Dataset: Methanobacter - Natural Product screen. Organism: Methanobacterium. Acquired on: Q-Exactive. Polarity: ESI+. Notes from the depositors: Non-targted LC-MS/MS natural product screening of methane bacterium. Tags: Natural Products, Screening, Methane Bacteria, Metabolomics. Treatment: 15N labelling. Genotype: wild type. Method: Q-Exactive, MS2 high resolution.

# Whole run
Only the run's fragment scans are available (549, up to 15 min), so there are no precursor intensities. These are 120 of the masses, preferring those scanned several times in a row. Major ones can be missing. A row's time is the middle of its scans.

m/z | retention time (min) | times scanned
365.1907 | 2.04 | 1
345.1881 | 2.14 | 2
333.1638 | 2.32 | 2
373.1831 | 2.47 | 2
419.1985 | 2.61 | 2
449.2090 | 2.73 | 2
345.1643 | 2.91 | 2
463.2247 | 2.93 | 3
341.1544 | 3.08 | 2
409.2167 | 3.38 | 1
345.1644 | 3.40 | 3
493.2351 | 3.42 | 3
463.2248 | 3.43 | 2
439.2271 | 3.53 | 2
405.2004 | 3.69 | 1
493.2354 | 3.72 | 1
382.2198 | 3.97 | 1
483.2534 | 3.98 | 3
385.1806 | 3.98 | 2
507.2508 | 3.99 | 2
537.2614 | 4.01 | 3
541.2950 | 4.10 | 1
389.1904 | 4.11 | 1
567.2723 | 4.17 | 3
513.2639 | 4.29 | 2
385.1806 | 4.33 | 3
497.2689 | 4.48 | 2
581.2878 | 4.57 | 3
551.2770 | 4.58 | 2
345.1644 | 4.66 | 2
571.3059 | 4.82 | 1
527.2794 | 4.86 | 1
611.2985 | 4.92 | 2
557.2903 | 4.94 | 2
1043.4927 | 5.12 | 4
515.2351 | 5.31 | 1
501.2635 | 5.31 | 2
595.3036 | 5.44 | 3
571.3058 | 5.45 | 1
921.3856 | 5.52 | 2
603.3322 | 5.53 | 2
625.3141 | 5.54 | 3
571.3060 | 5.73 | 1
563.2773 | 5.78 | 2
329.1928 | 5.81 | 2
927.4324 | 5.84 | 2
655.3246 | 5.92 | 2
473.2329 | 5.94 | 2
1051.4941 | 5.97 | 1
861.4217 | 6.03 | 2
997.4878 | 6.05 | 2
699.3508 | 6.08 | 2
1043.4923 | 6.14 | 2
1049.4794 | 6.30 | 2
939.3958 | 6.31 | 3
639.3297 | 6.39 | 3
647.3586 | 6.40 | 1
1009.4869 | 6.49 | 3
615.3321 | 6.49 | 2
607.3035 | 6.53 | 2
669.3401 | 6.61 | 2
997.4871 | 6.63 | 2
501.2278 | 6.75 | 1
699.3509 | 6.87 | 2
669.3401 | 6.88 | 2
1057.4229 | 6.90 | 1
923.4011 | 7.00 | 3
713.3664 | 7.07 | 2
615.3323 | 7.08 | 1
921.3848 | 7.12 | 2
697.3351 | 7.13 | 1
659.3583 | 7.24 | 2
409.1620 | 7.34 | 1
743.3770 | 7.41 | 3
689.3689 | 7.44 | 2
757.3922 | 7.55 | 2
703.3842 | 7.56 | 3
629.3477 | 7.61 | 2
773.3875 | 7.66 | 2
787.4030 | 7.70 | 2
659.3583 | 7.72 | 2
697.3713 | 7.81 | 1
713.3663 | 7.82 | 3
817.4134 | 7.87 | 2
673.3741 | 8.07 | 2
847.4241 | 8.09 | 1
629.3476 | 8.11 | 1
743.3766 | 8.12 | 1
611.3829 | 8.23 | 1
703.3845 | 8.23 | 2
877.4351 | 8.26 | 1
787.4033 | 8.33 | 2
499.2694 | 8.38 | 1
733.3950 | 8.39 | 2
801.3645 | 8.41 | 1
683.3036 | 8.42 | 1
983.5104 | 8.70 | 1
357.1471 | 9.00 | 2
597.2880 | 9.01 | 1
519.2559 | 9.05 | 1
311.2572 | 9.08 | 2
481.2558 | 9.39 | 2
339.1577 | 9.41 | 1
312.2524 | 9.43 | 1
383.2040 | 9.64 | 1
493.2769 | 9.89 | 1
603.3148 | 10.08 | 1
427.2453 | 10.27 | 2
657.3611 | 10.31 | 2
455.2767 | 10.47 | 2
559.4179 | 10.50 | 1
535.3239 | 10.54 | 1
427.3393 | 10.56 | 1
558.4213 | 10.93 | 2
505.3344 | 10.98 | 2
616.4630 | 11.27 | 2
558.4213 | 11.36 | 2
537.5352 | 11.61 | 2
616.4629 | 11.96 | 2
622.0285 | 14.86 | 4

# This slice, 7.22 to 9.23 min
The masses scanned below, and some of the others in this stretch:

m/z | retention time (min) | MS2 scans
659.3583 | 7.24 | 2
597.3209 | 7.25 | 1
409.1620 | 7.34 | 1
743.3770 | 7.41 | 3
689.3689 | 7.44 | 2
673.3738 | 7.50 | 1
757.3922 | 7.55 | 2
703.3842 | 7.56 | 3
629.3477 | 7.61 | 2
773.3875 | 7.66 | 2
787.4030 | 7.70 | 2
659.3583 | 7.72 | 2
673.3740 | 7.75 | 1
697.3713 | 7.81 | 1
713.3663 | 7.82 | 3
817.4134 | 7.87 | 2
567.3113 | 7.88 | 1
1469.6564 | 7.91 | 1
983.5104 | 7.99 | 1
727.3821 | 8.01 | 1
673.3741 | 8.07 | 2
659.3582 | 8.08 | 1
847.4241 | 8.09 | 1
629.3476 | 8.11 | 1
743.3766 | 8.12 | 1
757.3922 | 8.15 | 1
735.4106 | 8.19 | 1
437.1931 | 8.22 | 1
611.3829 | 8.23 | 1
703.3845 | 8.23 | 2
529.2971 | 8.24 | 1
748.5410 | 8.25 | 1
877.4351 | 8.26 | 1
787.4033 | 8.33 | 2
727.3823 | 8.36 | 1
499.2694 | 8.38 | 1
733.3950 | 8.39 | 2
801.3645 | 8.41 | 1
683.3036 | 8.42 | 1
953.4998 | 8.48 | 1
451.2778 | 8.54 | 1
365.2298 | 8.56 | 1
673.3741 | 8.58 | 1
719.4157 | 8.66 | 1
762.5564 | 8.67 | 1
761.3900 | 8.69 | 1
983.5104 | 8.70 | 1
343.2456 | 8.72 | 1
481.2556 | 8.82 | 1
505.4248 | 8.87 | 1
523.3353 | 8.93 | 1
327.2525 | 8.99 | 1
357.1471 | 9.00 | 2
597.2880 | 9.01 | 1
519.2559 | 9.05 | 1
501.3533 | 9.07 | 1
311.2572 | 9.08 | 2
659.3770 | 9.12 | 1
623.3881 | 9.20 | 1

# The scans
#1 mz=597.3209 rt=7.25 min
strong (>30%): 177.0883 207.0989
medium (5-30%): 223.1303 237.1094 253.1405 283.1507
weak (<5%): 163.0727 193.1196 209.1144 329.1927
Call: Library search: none. Candidate ion formulas, none certain: C29H50NaO11+, score 0.19.

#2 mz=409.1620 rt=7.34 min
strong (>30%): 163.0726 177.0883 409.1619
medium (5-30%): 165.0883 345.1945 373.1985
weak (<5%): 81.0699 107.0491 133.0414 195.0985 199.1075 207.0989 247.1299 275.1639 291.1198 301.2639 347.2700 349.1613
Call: Ion formula probably C22H26NaO6+. Confidence 0.65.
Assigned peaks:
- m/z 81.0699 C6H9+
- m/z 107.0491 C7H7O+
- m/z 163.0726 C8H12NaO2+
- m/z 165.0883 C8H14NaO2+
- m/z 195.0985 C9H16NaO3+
- m/z 247.1299 C13H20NaO3+
- m/z 275.1639 C17H23O3+
- m/z 291.1198 C14H20NaO5+
- m/z 409.1619 C22H26NaO6+ precursor

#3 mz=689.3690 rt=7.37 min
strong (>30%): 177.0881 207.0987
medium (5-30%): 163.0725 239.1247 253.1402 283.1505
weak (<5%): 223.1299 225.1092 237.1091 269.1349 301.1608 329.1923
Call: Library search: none. Candidate ion formulas, none certain: C39H54NaO9+, score 0.09.

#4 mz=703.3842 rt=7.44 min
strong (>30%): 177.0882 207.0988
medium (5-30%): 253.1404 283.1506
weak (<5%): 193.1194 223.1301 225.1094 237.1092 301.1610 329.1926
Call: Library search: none. Candidate ion formulas, none certain: C33H60NaO14+, score 0.22.

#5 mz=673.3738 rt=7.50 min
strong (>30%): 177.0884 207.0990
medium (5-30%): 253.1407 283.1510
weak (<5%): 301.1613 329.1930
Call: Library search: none. Candidate ion formulas, none certain: C32H58NaO13+, score 0.23.

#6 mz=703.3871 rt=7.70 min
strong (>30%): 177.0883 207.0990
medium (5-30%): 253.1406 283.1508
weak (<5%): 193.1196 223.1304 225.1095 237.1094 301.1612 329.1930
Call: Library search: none. Candidate ion formulas, none certain: C33H60NaO14+, score 0.29.

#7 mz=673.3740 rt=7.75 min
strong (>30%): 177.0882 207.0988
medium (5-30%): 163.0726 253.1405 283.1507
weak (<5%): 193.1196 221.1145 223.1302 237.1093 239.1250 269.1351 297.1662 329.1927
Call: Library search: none. Candidate ion formulas, none certain: C32H58NaO13+, score 0.24.

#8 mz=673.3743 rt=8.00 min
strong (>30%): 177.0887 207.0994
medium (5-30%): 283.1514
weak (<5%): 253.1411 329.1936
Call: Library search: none. Candidate ion formulas, none certain: C32H58NaO13+, score 0.24.

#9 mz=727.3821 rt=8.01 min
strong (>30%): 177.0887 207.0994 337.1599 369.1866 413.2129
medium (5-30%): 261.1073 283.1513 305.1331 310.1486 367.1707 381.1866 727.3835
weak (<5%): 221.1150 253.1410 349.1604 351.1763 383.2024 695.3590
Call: Ion formula probably C27H52N12NaO10+. Confidence 0.52.
Candidates for C27H52N12O10 [M+Na]+, with the chance of each:
- COCN(COC)c1nc(N(COC)COC)nc(N(COC)CN(COC)c2nc(N(COC)COC)nc(N(COC)COC)n2)n1, p=0.46
- other, p=0.54

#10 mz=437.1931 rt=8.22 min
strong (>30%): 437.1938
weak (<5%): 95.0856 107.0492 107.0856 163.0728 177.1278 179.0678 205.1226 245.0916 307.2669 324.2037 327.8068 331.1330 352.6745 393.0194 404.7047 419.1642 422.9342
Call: C24H30NaO6+; most likely C24H30O6 as [M+Na]+. No structure assigned.

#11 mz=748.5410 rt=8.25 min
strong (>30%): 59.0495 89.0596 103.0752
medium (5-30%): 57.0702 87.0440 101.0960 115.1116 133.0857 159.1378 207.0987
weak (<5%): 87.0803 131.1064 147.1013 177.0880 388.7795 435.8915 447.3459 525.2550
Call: Ion formula probably C36H78NO14+. The call may need more than this one scan. Confidence 0.54.
Assigned peaks:
- m/z 57.0702 C4H9+
- m/z 59.0495 C3H7O+
- m/z 87.0440 C4H7O2+
- m/z 87.0803 C5H11O+
- m/z 89.0596 C4H9O2+
- m/z 101.0960 C6H13O+
- m/z 103.0752 C5H11O2+
- m/z 115.1116 C7H15O+
- m/z 133.0857 C6H13O3+
- m/z 159.1378 C9H19O2+
Candidates for C36H74O14 [M+NH4]+, with the chance of each:
- CCCCCCCCCCOCCOCCOCCOCCOCCOCCOCCOCCOCCOCCOCCOCCOCCO, p=0.27
- other, p=0.73

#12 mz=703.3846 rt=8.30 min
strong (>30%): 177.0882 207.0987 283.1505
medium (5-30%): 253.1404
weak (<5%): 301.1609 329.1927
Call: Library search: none. Candidate ion formulas, none certain: C33H60NaO14+, score 0.23.

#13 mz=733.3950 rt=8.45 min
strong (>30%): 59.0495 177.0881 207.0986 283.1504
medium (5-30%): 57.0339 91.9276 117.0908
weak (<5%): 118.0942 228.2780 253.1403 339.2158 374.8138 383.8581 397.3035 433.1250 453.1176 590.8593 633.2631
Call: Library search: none. No formula scored well. Small ions: 59.0495 C3H7O+, 57.0339 C3H5O+.

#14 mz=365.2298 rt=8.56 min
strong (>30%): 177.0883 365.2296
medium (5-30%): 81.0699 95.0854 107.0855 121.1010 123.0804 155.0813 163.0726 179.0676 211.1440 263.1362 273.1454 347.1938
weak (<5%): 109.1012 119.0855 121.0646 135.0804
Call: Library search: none. No formula scored well. Small ions: 121.1010 C9H13+, 119.0855 C9H11+, 109.1012 C8H13+, 107.0855 C8H11+, 95.0854 C7H11+, 81.0699 C6H9+.

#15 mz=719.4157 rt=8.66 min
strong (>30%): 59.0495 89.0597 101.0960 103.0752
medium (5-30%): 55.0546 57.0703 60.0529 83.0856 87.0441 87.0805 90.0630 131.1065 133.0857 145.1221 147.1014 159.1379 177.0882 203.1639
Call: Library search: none. Candidate ion formulas, none certain: C43H59O9+, score 0.13; C34H64NaO14+, score 0.09. Small ions: 89.0597 C4H9O2+, 87.0441 C4H7O2+, 83.0856 C6H11+, 59.0495 C3H7O+, 57.0703 C4H9+, 55.0546 C4H7+. Often a marker: 89.0597 (polyethylene glycol unit); isomers are possible.

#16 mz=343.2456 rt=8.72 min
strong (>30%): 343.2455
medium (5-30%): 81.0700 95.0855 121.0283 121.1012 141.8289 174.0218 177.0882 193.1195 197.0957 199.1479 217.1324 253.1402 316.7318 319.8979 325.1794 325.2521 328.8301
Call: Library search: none. No formula scored well. Small ions: 121.1012 C9H13+, 95.0855 C7H11+, 81.0700 C6H9+.

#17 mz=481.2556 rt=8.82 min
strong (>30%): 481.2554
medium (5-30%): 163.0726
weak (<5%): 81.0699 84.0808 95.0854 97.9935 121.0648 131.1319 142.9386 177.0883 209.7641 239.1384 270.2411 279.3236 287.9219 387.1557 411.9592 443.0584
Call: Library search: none. No formula scored well. Small ions: 95.0854 C7H11+, 84.0808 C5H10N+, 81.0699 C6H9+. Often a marker: 84.0808 (lysine or pipecolate immonium); isomers are possible.

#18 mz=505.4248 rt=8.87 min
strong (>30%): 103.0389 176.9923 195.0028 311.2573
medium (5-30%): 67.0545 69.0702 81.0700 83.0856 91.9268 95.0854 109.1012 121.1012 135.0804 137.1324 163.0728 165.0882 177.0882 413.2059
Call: Ion formula probably C32H57O4+. A better scan would help confirm this.

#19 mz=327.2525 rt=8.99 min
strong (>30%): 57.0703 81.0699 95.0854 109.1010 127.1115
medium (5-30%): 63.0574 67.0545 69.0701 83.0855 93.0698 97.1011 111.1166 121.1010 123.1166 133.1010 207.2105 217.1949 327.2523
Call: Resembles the [M+H-H2O]+ spectrum of MG 14:0 (m/z 285.2424); the precursor differs by +C2H2O. Ion formula C19H35O4+. The link is tentative.
Assigned peaks:
- m/z 57.0703 C4H9+
- m/z 67.0545 C5H7+
- m/z 69.0701 C5H9+
- m/z 81.0699 C6H9+
- m/z 83.0855 C6H11+
- m/z 93.0698 C7H9+
- m/z 95.0854 C7H11+
- m/z 97.1011 C7H13+
- m/z 109.1010 C8H13+
- m/z 111.1166 C8H15+
- m/z 121.1010 C9H13+
- m/z 123.1166 C9H15+
- m/z 127.1115 C8H15O+
- m/z 327.2523 C19H35O4+ precursor

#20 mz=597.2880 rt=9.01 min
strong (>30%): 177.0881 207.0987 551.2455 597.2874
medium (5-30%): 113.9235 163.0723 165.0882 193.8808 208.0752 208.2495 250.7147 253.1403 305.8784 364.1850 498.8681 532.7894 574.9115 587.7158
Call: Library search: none. Candidate ion formulas, none certain: C28H46NaO12+, score 0.11. Neutral losses: C2H6O to 551.2455.

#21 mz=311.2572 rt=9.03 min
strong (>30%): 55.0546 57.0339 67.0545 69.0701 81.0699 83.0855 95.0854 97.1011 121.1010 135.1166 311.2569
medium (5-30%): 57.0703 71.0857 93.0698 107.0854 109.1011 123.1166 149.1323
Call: Ion formula C19H35O3+; adduct and structure open. Confidence 1.00. Class: Glycerolipids.
Assigned peaks:
- m/z 55.0546 C4H7+
- m/z 57.0339 C3H5O+
- m/z 57.0703 C4H9+
- m/z 67.0545 C5H7+
- m/z 69.0701 C5H9+
- m/z 71.0857 C5H11+
- m/z 81.0699 C6H9+
- m/z 83.0855 C6H11+
- m/z 93.0698 C7H9+
- m/z 95.0854 C7H11+
- m/z 97.1011 C7H13+
- m/z 107.0854 C8H11+
- m/z 109.1011 C8H13+
- m/z 121.1010 C9H13+
- m/z 123.1166 C9H15+
- m/z 135.1166 C10H15+
- m/z 149.1323 C11H17+
- m/z 311.2569 C19H35O3+ precursor

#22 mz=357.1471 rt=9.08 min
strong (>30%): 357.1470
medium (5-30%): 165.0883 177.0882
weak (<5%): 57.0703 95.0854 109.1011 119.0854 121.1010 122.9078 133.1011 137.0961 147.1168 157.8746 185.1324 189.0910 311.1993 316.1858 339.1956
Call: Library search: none. No formula scored well. Small ions: 147.1168 C11H15+, 133.1011 C10H13+, 121.1010 C9H13+, 119.0854 C9H11+, 109.1011 C8H13+, 95.0854 C7H11+, 57.0703 C4H9+.

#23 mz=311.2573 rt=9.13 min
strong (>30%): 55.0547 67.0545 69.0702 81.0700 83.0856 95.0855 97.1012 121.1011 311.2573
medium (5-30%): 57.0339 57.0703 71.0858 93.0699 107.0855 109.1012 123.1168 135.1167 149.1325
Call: A weak lead: MG 16:1, C19H36O4, [M+H-H2O]+. Confidence 0.53.
Assigned peaks:
- m/z 55.0547 C4H7+
- m/z 57.0339 C3H5O+
- m/z 57.0703 C4H9+
- m/z 67.0545 C5H7+
- m/z 69.0702 C5H9+
- m/z 71.0858 C5H11+
- m/z 81.0700 C6H9+
- m/z 83.0856 C6H11+
- m/z 93.0699 C7H9+
- m/z 95.0855 C7H11+
- m/z 97.1012 C7H13+
- m/z 107.0855 C8H11+
- m/z 109.1012 C8H13+
- m/z 121.1011 C9H13+
- m/z 123.1168 C9H15+
- m/z 135.1167 C10H15+
- m/z 149.1325 C11H17+
- m/z 311.2573 C19H35O3+ precursor

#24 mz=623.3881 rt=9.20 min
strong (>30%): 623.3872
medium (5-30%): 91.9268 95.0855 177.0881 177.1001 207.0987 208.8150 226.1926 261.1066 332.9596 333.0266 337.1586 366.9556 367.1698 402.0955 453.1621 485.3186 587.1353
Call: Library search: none. No formula scored well. Small ions: 95.0855 C7H11+.

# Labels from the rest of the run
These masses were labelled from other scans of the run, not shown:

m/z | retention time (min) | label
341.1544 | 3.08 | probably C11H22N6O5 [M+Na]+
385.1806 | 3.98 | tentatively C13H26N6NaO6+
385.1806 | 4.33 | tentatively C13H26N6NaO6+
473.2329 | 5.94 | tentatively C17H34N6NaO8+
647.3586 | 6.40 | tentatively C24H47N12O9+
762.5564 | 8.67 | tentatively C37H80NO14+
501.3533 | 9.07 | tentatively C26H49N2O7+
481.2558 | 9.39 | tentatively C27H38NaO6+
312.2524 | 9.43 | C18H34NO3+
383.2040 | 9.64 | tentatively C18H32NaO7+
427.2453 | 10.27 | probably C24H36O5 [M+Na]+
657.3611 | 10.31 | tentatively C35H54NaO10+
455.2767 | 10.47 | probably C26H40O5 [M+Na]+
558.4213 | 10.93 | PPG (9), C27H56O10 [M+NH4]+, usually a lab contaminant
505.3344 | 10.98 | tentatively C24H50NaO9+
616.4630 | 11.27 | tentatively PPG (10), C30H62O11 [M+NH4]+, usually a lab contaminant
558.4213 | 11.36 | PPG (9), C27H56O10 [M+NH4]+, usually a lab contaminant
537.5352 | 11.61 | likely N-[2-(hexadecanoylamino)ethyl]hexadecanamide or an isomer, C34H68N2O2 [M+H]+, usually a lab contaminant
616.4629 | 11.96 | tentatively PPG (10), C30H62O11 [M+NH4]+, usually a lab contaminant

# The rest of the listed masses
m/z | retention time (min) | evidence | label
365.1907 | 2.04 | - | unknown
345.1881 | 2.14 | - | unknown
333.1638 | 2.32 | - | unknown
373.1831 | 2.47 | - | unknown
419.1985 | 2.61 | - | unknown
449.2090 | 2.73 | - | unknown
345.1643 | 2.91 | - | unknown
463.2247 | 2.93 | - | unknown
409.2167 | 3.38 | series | probably a PEG-type polymer or detergent, one of a series with steps of C2H4O
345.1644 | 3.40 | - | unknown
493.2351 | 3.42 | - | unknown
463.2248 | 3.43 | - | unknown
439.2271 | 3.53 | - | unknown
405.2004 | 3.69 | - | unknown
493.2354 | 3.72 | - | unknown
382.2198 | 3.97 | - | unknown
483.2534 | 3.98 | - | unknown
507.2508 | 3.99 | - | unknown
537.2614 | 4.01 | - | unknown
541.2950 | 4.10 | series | probably a PEG-type polymer or detergent, one of a series with steps of C2H4O
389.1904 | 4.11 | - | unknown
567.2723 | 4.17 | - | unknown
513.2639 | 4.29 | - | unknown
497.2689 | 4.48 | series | probably a PEG-type polymer or detergent, one of a series with steps of C2H4O
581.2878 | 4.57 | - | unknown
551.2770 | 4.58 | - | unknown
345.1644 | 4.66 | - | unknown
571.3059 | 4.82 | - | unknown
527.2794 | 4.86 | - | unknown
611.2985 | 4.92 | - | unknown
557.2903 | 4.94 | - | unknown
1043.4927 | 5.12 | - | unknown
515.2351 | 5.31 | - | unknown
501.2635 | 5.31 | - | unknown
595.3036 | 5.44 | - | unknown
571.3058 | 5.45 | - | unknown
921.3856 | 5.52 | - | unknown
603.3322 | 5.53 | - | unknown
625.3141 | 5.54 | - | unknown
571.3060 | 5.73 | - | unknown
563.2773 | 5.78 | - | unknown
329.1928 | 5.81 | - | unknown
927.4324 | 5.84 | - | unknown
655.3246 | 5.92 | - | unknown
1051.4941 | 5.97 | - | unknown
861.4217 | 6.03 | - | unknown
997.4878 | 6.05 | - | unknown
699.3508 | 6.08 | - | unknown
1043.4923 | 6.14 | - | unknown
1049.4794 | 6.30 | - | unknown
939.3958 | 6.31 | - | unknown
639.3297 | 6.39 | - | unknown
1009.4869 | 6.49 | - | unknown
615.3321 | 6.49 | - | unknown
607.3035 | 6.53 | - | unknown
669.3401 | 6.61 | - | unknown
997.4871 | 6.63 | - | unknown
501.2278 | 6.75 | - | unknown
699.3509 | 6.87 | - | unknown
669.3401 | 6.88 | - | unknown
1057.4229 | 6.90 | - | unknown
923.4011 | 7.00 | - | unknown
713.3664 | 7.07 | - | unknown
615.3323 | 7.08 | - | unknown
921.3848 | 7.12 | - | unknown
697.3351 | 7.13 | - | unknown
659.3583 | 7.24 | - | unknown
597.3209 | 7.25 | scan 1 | unknown
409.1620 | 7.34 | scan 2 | tentatively C22H26NaO6+
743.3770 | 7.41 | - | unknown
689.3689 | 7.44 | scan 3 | unknown
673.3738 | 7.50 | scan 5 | unknown
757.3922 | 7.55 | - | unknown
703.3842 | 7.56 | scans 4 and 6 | unknown
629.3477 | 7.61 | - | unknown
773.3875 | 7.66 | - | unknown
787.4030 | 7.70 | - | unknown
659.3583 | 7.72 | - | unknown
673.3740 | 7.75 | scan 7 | unknown
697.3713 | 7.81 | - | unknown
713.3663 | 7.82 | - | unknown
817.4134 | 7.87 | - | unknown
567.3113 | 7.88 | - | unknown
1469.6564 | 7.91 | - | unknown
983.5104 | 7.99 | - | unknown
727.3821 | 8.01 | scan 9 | tentatively C27H52N12NaO10+
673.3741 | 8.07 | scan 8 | unknown
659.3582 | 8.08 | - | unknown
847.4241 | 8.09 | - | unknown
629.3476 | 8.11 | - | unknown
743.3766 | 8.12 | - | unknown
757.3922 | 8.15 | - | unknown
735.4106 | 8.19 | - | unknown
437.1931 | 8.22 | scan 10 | probably C24H30O6 [M+Na]+
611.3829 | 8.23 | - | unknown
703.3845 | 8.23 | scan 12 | unknown
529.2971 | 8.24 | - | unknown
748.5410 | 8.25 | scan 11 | tentatively C36H78NO14+
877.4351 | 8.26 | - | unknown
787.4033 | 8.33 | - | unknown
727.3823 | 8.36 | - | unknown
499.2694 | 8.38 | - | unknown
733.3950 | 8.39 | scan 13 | unknown
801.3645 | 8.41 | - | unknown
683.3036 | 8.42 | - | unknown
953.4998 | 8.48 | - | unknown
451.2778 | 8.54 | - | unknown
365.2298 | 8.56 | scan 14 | unknown
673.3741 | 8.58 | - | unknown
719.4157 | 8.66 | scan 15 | unknown
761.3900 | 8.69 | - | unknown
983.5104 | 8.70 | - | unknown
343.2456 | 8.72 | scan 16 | unknown
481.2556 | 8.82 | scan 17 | unknown
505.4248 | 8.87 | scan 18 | tentatively C32H57O4+
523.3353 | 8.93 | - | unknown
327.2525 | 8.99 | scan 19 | C19H35O4+
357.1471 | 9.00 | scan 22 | unknown
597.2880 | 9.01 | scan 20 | unknown
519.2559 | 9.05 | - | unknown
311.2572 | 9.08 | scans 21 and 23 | tentatively MG 16:1, C19H36O4 [M+H-H2O]+
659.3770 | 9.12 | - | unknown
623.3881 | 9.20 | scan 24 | unknown
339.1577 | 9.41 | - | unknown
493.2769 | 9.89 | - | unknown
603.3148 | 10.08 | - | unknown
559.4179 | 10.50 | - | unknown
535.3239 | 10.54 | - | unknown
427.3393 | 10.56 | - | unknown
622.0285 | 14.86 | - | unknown